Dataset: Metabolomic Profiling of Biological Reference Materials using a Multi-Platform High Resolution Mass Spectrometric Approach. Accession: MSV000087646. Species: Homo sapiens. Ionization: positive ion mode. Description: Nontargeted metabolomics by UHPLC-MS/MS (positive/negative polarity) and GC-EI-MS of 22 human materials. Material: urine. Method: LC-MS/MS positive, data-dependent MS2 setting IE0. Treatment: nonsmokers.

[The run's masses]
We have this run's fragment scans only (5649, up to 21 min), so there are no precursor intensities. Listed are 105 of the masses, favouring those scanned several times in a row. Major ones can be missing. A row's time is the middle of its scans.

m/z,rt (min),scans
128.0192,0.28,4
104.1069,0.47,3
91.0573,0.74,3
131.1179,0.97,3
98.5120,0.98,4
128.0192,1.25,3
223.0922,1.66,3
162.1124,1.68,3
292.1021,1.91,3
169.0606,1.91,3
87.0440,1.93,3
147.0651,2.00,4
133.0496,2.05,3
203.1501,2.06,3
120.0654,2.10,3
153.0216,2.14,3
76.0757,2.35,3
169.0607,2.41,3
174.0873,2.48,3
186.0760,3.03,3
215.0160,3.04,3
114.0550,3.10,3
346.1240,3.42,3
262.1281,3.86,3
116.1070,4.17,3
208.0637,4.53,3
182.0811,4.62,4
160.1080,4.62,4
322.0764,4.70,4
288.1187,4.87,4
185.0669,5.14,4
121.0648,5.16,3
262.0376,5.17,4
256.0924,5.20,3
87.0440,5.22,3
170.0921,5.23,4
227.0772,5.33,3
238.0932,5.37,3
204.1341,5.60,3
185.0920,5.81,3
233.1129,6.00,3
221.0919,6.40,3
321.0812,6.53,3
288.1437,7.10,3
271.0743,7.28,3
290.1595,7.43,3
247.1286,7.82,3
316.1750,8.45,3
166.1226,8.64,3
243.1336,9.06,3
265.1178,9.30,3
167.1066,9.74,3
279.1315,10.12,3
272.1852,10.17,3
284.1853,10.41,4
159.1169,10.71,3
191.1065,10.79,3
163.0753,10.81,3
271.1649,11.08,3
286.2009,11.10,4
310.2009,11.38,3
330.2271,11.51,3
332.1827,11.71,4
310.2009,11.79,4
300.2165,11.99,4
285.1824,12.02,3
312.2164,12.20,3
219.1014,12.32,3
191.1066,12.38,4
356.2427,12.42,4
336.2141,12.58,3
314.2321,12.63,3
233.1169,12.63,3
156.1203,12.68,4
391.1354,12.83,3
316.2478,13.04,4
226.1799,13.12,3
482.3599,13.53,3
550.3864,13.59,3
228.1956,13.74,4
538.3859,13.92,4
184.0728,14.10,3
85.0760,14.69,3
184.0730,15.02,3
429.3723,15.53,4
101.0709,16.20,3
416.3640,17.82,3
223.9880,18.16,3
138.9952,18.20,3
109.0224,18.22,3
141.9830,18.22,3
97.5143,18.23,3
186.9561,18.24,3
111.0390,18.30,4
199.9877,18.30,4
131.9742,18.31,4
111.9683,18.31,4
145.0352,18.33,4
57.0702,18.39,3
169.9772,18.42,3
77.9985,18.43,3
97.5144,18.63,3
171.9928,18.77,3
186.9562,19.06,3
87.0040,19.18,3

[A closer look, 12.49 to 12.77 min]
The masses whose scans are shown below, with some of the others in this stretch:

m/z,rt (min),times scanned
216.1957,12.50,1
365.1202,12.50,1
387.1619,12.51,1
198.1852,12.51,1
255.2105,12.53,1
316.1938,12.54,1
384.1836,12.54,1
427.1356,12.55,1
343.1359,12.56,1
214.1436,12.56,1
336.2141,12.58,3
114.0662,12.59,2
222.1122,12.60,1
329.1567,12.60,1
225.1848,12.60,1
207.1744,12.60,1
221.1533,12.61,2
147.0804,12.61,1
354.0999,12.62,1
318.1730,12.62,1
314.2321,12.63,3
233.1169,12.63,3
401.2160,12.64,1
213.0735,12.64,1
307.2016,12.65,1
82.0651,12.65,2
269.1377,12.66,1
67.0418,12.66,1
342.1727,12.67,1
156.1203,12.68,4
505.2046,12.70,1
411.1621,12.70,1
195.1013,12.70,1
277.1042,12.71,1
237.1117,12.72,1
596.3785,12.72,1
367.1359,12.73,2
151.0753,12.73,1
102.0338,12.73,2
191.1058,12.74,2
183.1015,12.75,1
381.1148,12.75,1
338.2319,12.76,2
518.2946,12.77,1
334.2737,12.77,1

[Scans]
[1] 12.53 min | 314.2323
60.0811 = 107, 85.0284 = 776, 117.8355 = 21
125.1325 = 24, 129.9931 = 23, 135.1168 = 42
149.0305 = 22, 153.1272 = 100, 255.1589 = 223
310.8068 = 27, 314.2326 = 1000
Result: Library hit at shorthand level: CAR 10:1 | C17H32NO4 | [M]+. Class: acylcarnitine.
Fragment ions:
  314.2326 C17H32NO4+ (precursor)
  255.1589 C14H23O4+ (C3H9N lost)
  153.1272 C10H17O+
  135.1168 C10H15+
  85.0284 C4H5O2+
  60.0811 C3H10N+

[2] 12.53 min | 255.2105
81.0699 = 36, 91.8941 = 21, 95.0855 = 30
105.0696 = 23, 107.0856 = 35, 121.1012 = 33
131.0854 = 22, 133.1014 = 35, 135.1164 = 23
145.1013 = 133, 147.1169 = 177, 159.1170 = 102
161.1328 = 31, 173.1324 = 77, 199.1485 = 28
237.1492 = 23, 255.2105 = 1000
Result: The ion is C19H27+. Class: Steroids and steroid derivatives.
Fragment ions:
  255.2105 C19H27+ (precursor)
  199.1485 C15H19+ (C4H8 lost)
  173.1324 C13H17+ (C6H10 lost)
  161.1328 C12H17+ (C7H10 lost)
  159.1170 C12H15+ (C7H12 lost)
  147.1169 C11H15+
  145.1013 C11H13+
  135.1164 C10H15+
  133.1014 C10H13+
  131.0854 C10H11+
  121.1012 C9H13+
  107.0856 C8H11+
  105.0696 C8H9+
  95.0855 C7H11+
  81.0699 C6H9+

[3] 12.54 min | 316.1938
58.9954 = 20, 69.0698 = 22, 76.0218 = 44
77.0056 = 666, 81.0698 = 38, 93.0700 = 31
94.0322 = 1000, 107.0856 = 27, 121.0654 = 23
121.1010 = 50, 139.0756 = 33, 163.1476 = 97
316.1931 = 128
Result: The ion is C16H30NO3S+.
Fragment ions:
  316.1931 C16H30NO3S+ (precursor)
  163.1476 C12H19+
  121.1010 C9H13+
  94.0322 C2H8NOS+
  77.0056 C2H5OS+
  76.0218 C2H6NS+

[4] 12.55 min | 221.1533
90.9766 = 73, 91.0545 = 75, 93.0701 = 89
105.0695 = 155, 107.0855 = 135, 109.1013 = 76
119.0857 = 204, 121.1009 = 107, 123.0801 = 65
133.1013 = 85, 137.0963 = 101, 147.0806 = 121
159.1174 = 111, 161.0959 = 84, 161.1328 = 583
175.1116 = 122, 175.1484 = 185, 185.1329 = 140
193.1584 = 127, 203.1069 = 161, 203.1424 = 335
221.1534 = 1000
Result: The ion is C14H21O2+.
Fragment ions:
  221.1534 C14H21O2+ (precursor)
  203.1424 C14H19O+ (H2O lost)
  193.1584 C13H21O+ (CO lost)
  185.1329 C14H17+ (2 H2O lost)
  175.1484 C13H19+ (CH2O2 lost)
  175.1116 C12H15O+ (C2H6O lost)
  161.1328 C12H17+ (C2H4O2 lost)
  161.0959 C11H13O+ (C3H8O lost)
  159.1174 C12H15+ (C2H6O2 lost)
  147.0806 C10H11O+ (C4H10O lost)
  137.0963 C9H13O+ (C5H8O lost)
  133.1013 C10H13+ (C4H8O2 lost)
  123.0801 C8H11O+ (C6H10O lost)
  121.1009 C9H13+
  119.0857 C9H11+
  109.1013 C8H13+
  107.0855 C8H11+
  105.0695 C8H9+
  93.0701 C7H9+
  91.0545 C7H7+

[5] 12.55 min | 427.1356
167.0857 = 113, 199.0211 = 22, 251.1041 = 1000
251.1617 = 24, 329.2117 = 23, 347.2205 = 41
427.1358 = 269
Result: Likely formula C21H24O8 ([M+Na]+, ion C21H24NaO8+). Class: Organooxygen compounds.
Fragment ions:
  427.1358 C21H24NaO8+ (precursor)
  251.1041 C15H16NaO2+
  167.0857 C13H11+
Chance of each structure for C21H24O8 [M+Na]+:
  O=C(O)C1OC(OCCOC(c2ccccc2)c2ccccc2)C(O)C(O)C1O (in silico) 0.15
  Bisphenol A mono-B-D-glucuronide, CC(C)(c1ccc(O)cc1)c1ccc(OC2OC(C(=O)O)C(O)C(O)C2O)cc1 0.15
  none of these 0.70

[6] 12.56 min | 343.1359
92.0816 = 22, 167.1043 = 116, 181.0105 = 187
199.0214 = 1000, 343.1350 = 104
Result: Likely formula C14H24O8 ([M+Na]+, ion C14H24NaO8+). Class: Organooxygen compounds.
Fragment ions:
  343.1350 C14H24NaO8+ (precursor)
  199.0214 C6H8NaO6+
  181.0105 C6H6NaO5+
  167.1043 C8H16NaO2+
Chance of each structure for C14H24O8 [M+Na]+:
  Valproic acid acyl-glucuronide, CCCC(CCC)C(=O)OC1OC(C(=O)O)C(O)C(O)C1O 0.16
  Octanoylglucuronide, CCCCCCCC(=O)OC1OC(C(=O)O)C(O)C(O)C1O 0.04
  CCCCC(CC)C(=O)OC1OC(C(=O)O)C(O)C(O)C1O 0.04
  none of these 0.76

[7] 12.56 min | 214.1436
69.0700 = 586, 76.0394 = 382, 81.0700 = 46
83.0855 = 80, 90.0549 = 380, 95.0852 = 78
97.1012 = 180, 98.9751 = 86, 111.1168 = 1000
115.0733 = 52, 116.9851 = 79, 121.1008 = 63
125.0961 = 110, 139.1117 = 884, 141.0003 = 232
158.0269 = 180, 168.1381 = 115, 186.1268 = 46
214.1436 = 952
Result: The ion is C11H20NO3+. Class: Carboxylic acids and derivatives.
Fragment ions:
  214.1436 C11H20NO3+ (precursor)
  168.1381 C10H18NO+ (CH2O2 lost)
  139.1117 C9H15O+ (C2H5NO2 lost)
  125.0961 C8H13O+ (C3H7NO2 lost)
  121.1008 C9H13+ (C2H7NO3 lost)
  111.1168 C8H15+
  97.1012 C7H13+
  95.0852 C7H11+
  90.0549 C3H8NO2+
  83.0855 C6H11+
  81.0700 C6H9+
  76.0394 C2H6NO2+
  69.0700 C5H9+

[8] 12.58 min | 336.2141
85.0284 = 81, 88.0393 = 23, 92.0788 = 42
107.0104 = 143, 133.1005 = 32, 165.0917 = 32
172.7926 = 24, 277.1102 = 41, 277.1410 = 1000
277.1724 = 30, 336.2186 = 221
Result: Likely formula C17H31NO4 ([M+Na]+, ion C17H31NNaO4+). Class: Fatty Acyls.
Fragment ions:
  277.1410 C14H22NaO4+ (C3H9N lost)
  107.0104 C4H4NaO2+
  85.0284 C4H5O2+

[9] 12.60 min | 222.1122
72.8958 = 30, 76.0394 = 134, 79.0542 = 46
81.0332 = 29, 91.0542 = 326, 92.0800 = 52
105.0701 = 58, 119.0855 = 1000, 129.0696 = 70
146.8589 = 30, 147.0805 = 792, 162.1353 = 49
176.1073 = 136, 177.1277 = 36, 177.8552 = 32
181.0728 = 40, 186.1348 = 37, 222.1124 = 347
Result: The ion is C12H16NO3+. Class: Carboxylic acids and derivatives.
Fragment ions:
  222.1124 C12H16NO3+ (precursor)
  176.1073 C11H14NO+ (CH2O2 lost)
  147.0805 C10H11O+ (C2H5NO2 lost)
  129.0696 C10H9+ (C2H7NO3 lost)
  119.0855 C9H11+
  105.0701 C8H9+
  91.0542 C7H7+
  79.0542 C6H7+
  76.0394 C2H6NO2+

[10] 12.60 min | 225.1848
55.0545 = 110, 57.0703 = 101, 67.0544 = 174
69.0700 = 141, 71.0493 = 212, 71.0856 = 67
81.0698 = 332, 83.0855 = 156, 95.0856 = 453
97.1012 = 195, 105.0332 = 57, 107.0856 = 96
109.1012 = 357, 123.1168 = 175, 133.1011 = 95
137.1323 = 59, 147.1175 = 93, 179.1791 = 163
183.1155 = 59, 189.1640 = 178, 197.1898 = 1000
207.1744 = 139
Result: The ion is C14H25O2+. Class: Fatty Acyls.
Fragment ions:
  207.1744 C14H23O+ (H2O lost)
  197.1898 C13H25O+ (CO lost)
  189.1640 C14H21+ (2 H2O lost)
  179.1791 C13H23+ (CH2O2 lost)
  147.1175 C11H15+
  137.1323 C10H17+ (C4H8O2 lost)
  123.1168 C9H15+
  109.1012 C8H13+
  107.0856 C8H11+
  97.1012 C7H13+
  95.0856 C7H11+
  83.0855 C6H11+
  81.0698 C6H9+
  71.0856 C5H11+
  71.0493 C4H7O+
  69.0700 C5H9+
  67.0544 C5H7+
  57.0703 C4H9+
  55.0545 C4H7+

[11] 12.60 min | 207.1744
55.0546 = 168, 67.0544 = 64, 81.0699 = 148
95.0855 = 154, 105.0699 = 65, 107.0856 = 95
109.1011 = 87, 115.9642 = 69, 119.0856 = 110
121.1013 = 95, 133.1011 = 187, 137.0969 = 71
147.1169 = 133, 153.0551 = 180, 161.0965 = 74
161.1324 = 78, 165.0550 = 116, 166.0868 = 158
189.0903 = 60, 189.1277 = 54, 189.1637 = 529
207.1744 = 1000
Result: Likely formula C14H22O ([M+H]+, ion C14H23O+).
Fragment ions:
  207.1744 C14H23O+ (precursor)
  189.1637 C14H21+ (H2O lost)
  161.1324 C12H17+ (C2H6O lost)
  147.1169 C11H15+ (C3H8O lost)
  137.0969 C9H13O+ (C5H10 lost)
  133.1011 C10H13+ (C4H10O lost)
  121.1013 C9H13+ (C5H10O lost)
  119.0856 C9H11+ (C5H12O lost)
  109.1011 C8H13+ (C6H10O lost)
  107.0856 C8H11+
  105.0699 C8H9+
  95.0855 C7H11+
  81.0699 C6H9+
  67.0544 C5H7+
  55.0546 C4H7+

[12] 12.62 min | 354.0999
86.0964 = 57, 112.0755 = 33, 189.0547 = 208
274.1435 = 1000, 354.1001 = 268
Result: Likely formula C16H19NO6S ([M+H]+, ion C16H20NO6S+).
Fragment ions:
  354.1001 C16H20NO6S+ (precursor)
  274.1435 C16H20NO3+ (SO3 lost)
  189.0547 C11H9O3+
  86.0964 C5H12N+
Chance of each structure for C16H19NO6S [M+H]+:
  O=C(C=CC=Cc1ccc(OS(=O)(=O)O)c(O)c1)N1CCCCC1 (in silico) 0.08
  O=C(C=CC=Cc1ccc(O)c(OS(=O)(=O)O)c1)N1CCCCC1 (in silico) 0.07
  none of these 0.85

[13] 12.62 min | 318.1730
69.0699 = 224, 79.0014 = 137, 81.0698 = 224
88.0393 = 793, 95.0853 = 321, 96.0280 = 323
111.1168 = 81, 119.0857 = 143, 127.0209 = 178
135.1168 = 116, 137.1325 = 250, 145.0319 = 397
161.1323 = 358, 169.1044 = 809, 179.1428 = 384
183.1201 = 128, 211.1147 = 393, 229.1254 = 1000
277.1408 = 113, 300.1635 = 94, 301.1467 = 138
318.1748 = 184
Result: Likely formula C15H27NO4S ([M+H]+, ion C15H28NO4S+). Class: Carboxylic acids and derivatives.
Fragment ions:
  318.1748 C15H28NO4S+ (precursor)
  301.1467 C15H25O4S+ (NH3 lost)
  300.1635 C15H26NO3S+ (H2O lost)
  229.1254 C12H21O2S+ (C3H7NO2 lost)
  211.1147 C12H19OS+
  183.1201 C11H19S+
  179.1428 C12H19O+
  169.1044 C10H17S+
  161.1323 C12H17+
  145.0319 C6H9O2S+
  137.1325 C10H17+
  135.1168 C10H15+
  127.0209 C6H7OS+
  119.0857 C9H11+
  111.1168 C8H15+
  95.0853 C7H11+
  88.0393 C3H6NO2+
  81.0698 C6H9+
  69.0699 C5H9+
Chance of each structure for C15H27NO4S [M+H]+:
  CCCCCCC=CCC(CC(=O)O)SCC(N)C(=O)O (in silico) 0.05
  CCCCCCCC1CC(SCC(N)C(=O)O)CC(=O)O1 (in silico) 0.05
  none of these 0.90

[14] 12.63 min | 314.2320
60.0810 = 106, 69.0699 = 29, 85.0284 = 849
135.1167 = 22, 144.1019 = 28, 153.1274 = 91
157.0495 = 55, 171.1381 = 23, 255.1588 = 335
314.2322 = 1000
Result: Appears at about the same time as scan 8, and the two masses fit one molecule, C17H31NO4, as [M+Na]+ there and [M+H]+ here. From this scan alone: Lipid CAR 10:1 (C17H32NO4, [M]+), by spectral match. Compound class: acylcarnitine.
Fragment ions:
  314.2322 C17H32NO4+ (precursor)
  255.1588 C14H23O4+ (C3H9N lost)
  153.1274 C10H17O+
  135.1167 C10H15+
  85.0284 C4H5O2+
  60.0810 C3H10N+

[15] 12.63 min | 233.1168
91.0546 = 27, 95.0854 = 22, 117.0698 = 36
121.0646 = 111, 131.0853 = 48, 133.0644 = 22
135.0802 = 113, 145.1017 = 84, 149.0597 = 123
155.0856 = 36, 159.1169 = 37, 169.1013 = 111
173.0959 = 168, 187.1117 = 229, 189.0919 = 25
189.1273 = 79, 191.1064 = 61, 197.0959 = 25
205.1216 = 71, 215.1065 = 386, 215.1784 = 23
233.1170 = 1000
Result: Likely formula C14H16O3 ([M+H]+, ion C14H17O3+).
Fragment ions:
  233.1170 C14H17O3+ (precursor)
  215.1065 C14H15O2+ (H2O lost)
  205.1216 C13H17O2+ (CO lost)
  197.0959 C14H13O+ (2 H2O lost)
  191.1064 C12H15O2+ (C2H2O lost)
  189.1273 C13H17O+ (CO2 lost)
  189.0919 C12H13O2+ (C2H4O lost)
  187.1117 C13H15O+ (CH2O2 lost)
  173.0959 C12H13O+ (C2H4O2 lost)
  169.1013 C13H13+ (CH2O2 + H2O lost)
  159.1169 C12H15+ (C2H2O3 lost)
  155.0856 C12H11+ (C2H6O3 lost)
  149.0597 C9H9O2+ (C5H8O lost)
  145.1017 C11H13+ (C3H4O3 lost)
  135.0802 C9H11O+ (C5H6O2 lost)
  133.0644 C9H9O+
  131.0853 C10H11+
  121.0646 C8H9O+
  117.0698 C9H9+
  95.0854 C7H11+
  91.0546 C7H7+

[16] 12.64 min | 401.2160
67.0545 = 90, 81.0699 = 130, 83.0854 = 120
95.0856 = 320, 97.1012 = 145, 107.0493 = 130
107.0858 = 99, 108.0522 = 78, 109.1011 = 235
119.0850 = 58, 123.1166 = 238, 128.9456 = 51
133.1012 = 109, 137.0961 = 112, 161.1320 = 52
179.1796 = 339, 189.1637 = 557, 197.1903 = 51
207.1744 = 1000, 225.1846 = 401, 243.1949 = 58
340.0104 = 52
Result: Neutral losses: C6H8O6 to 225.1846. Ranked ion formulas (unconfirmed): C20H33O8+ 0.69. The first would be C20H32O8 as [M+H]+. If C20H33O8+: fragment formulas: 243.1949 C14H27O3+, 225.1846 C14H25O2+, 207.1744 C14H23O+, 197.1903 C13H25O+, 189.1637 C14H21+, 179.1796 C13H23+, 161.1320 C12H17+, 137.0961 C9H13O+, 133.1012 C10H13+, 123.1166 C9H15+, 119.0850 C9H11+, 109.1011 C8H13+, 107.0858 C8H11+, 107.0493 C7H7O+, 97.1012 C7H13+, 95.0856 C7H11+, 83.0854 C6H11+, 81.0699 C6H9+, 67.0545 C5H7+.

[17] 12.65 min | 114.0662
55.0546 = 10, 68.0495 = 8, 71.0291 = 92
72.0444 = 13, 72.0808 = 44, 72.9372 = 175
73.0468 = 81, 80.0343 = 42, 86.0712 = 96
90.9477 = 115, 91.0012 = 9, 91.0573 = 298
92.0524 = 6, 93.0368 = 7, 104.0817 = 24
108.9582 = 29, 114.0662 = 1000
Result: Best ion formula, uncertain: C4H8N3O+. The call may need more than this one scan.

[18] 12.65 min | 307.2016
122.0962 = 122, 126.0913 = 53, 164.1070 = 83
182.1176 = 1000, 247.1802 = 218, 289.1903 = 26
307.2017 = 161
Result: Likely formula C17H26N2O3 ([M+H]+, ion C17H27N2O3+).
Fragment ions:
  307.2017 C17H27N2O3+ (precursor)
  247.1802 C15H23N2O+ (C2H4O2 lost)
  182.1176 C10H16NO2+
  164.1070 C10H14NO+
  126.0913 C7H12NO+
  122.0962 C8H12N+

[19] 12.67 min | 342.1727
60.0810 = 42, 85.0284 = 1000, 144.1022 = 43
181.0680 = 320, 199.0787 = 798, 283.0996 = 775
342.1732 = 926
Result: Neutral losses: C3H9N to 283.0996. Ranked ion formulas (unconfirmed): C17H28NO4S+ 0.86. The first would be C17H27NO4S as [M+H]+. If C17H28NO4S+: assigned product ions: 283.0996 C14H19O4S+, 199.0787 C10H15O2S+, 181.0680 C10H13OS+, 144.1022 C7H14NO2+, 85.0284 C4H5O2+, 60.0810 C3H10N+.

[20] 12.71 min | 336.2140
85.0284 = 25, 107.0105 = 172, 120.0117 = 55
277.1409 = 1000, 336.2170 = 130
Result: Likely formula C17H31NO4 ([M+Na]+, ion C17H31NNaO4+). Class: Fatty Acyls.
Fragment ions:
  336.2170 C17H31NNaO4+ (precursor)
  277.1409 C14H22NaO4+ (C3H9N lost)
  107.0105 C4H4NaO2+

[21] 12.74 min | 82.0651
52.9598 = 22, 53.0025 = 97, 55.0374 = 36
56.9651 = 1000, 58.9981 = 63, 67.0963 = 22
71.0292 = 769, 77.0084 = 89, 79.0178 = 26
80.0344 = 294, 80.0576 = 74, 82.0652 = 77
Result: The ion is C5H8N+. This ion alone may not settle the call. Much of the strong signal is not assigned to this ion.

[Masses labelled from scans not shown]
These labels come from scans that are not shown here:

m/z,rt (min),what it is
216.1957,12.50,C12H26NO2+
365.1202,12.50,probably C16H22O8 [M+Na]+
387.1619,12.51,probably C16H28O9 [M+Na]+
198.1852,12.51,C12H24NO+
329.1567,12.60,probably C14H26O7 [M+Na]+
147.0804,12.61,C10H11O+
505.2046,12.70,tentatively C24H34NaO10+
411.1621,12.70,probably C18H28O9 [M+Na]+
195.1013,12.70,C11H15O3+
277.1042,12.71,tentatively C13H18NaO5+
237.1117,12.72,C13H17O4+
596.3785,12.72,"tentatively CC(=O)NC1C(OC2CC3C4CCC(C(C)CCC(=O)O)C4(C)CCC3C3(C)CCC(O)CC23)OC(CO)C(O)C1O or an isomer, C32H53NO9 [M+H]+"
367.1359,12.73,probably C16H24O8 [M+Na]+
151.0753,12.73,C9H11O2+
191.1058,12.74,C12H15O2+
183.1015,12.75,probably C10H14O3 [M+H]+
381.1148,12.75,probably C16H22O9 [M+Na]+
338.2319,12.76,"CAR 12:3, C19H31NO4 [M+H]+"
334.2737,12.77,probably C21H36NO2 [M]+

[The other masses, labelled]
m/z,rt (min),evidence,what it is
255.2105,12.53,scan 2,C19H27+
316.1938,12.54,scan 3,C16H30NO3S+
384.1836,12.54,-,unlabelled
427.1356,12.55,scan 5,probably C21H24O8 [M+Na]+
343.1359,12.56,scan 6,probably C14H24O8 [M+Na]+
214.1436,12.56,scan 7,C11H20NO3+
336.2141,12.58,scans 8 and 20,probably C17H31NO4 [M+Na]+
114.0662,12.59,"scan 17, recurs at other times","tentatively C4H8N3O+ (perhaps background, or a peak's tail)"
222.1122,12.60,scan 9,C12H16NO3+
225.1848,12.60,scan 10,C14H25O2+
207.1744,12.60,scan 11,probably C14H22O [M+H]+
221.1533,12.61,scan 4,C14H21O2+
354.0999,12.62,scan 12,probably C16H19NO6S [M+H]+
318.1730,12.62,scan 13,probably C15H27NO4S [M+H]+
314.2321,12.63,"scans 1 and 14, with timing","putatively CAR 10:1, C17H32NO4 [M]+, though it may just be [M+H]+ of the molecule that gives 336.2141 (C17H31NO4)"
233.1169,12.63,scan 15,probably C14H16O3 [M+H]+
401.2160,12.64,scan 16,unlabelled
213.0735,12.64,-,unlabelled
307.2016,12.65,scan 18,probably C17H26N2O3 [M+H]+
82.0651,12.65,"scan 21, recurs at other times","probably C5H8N+ (the spectrum may be mixed) (perhaps background, or a peak's tail)"
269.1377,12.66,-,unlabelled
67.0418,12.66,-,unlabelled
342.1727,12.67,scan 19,unlabelled
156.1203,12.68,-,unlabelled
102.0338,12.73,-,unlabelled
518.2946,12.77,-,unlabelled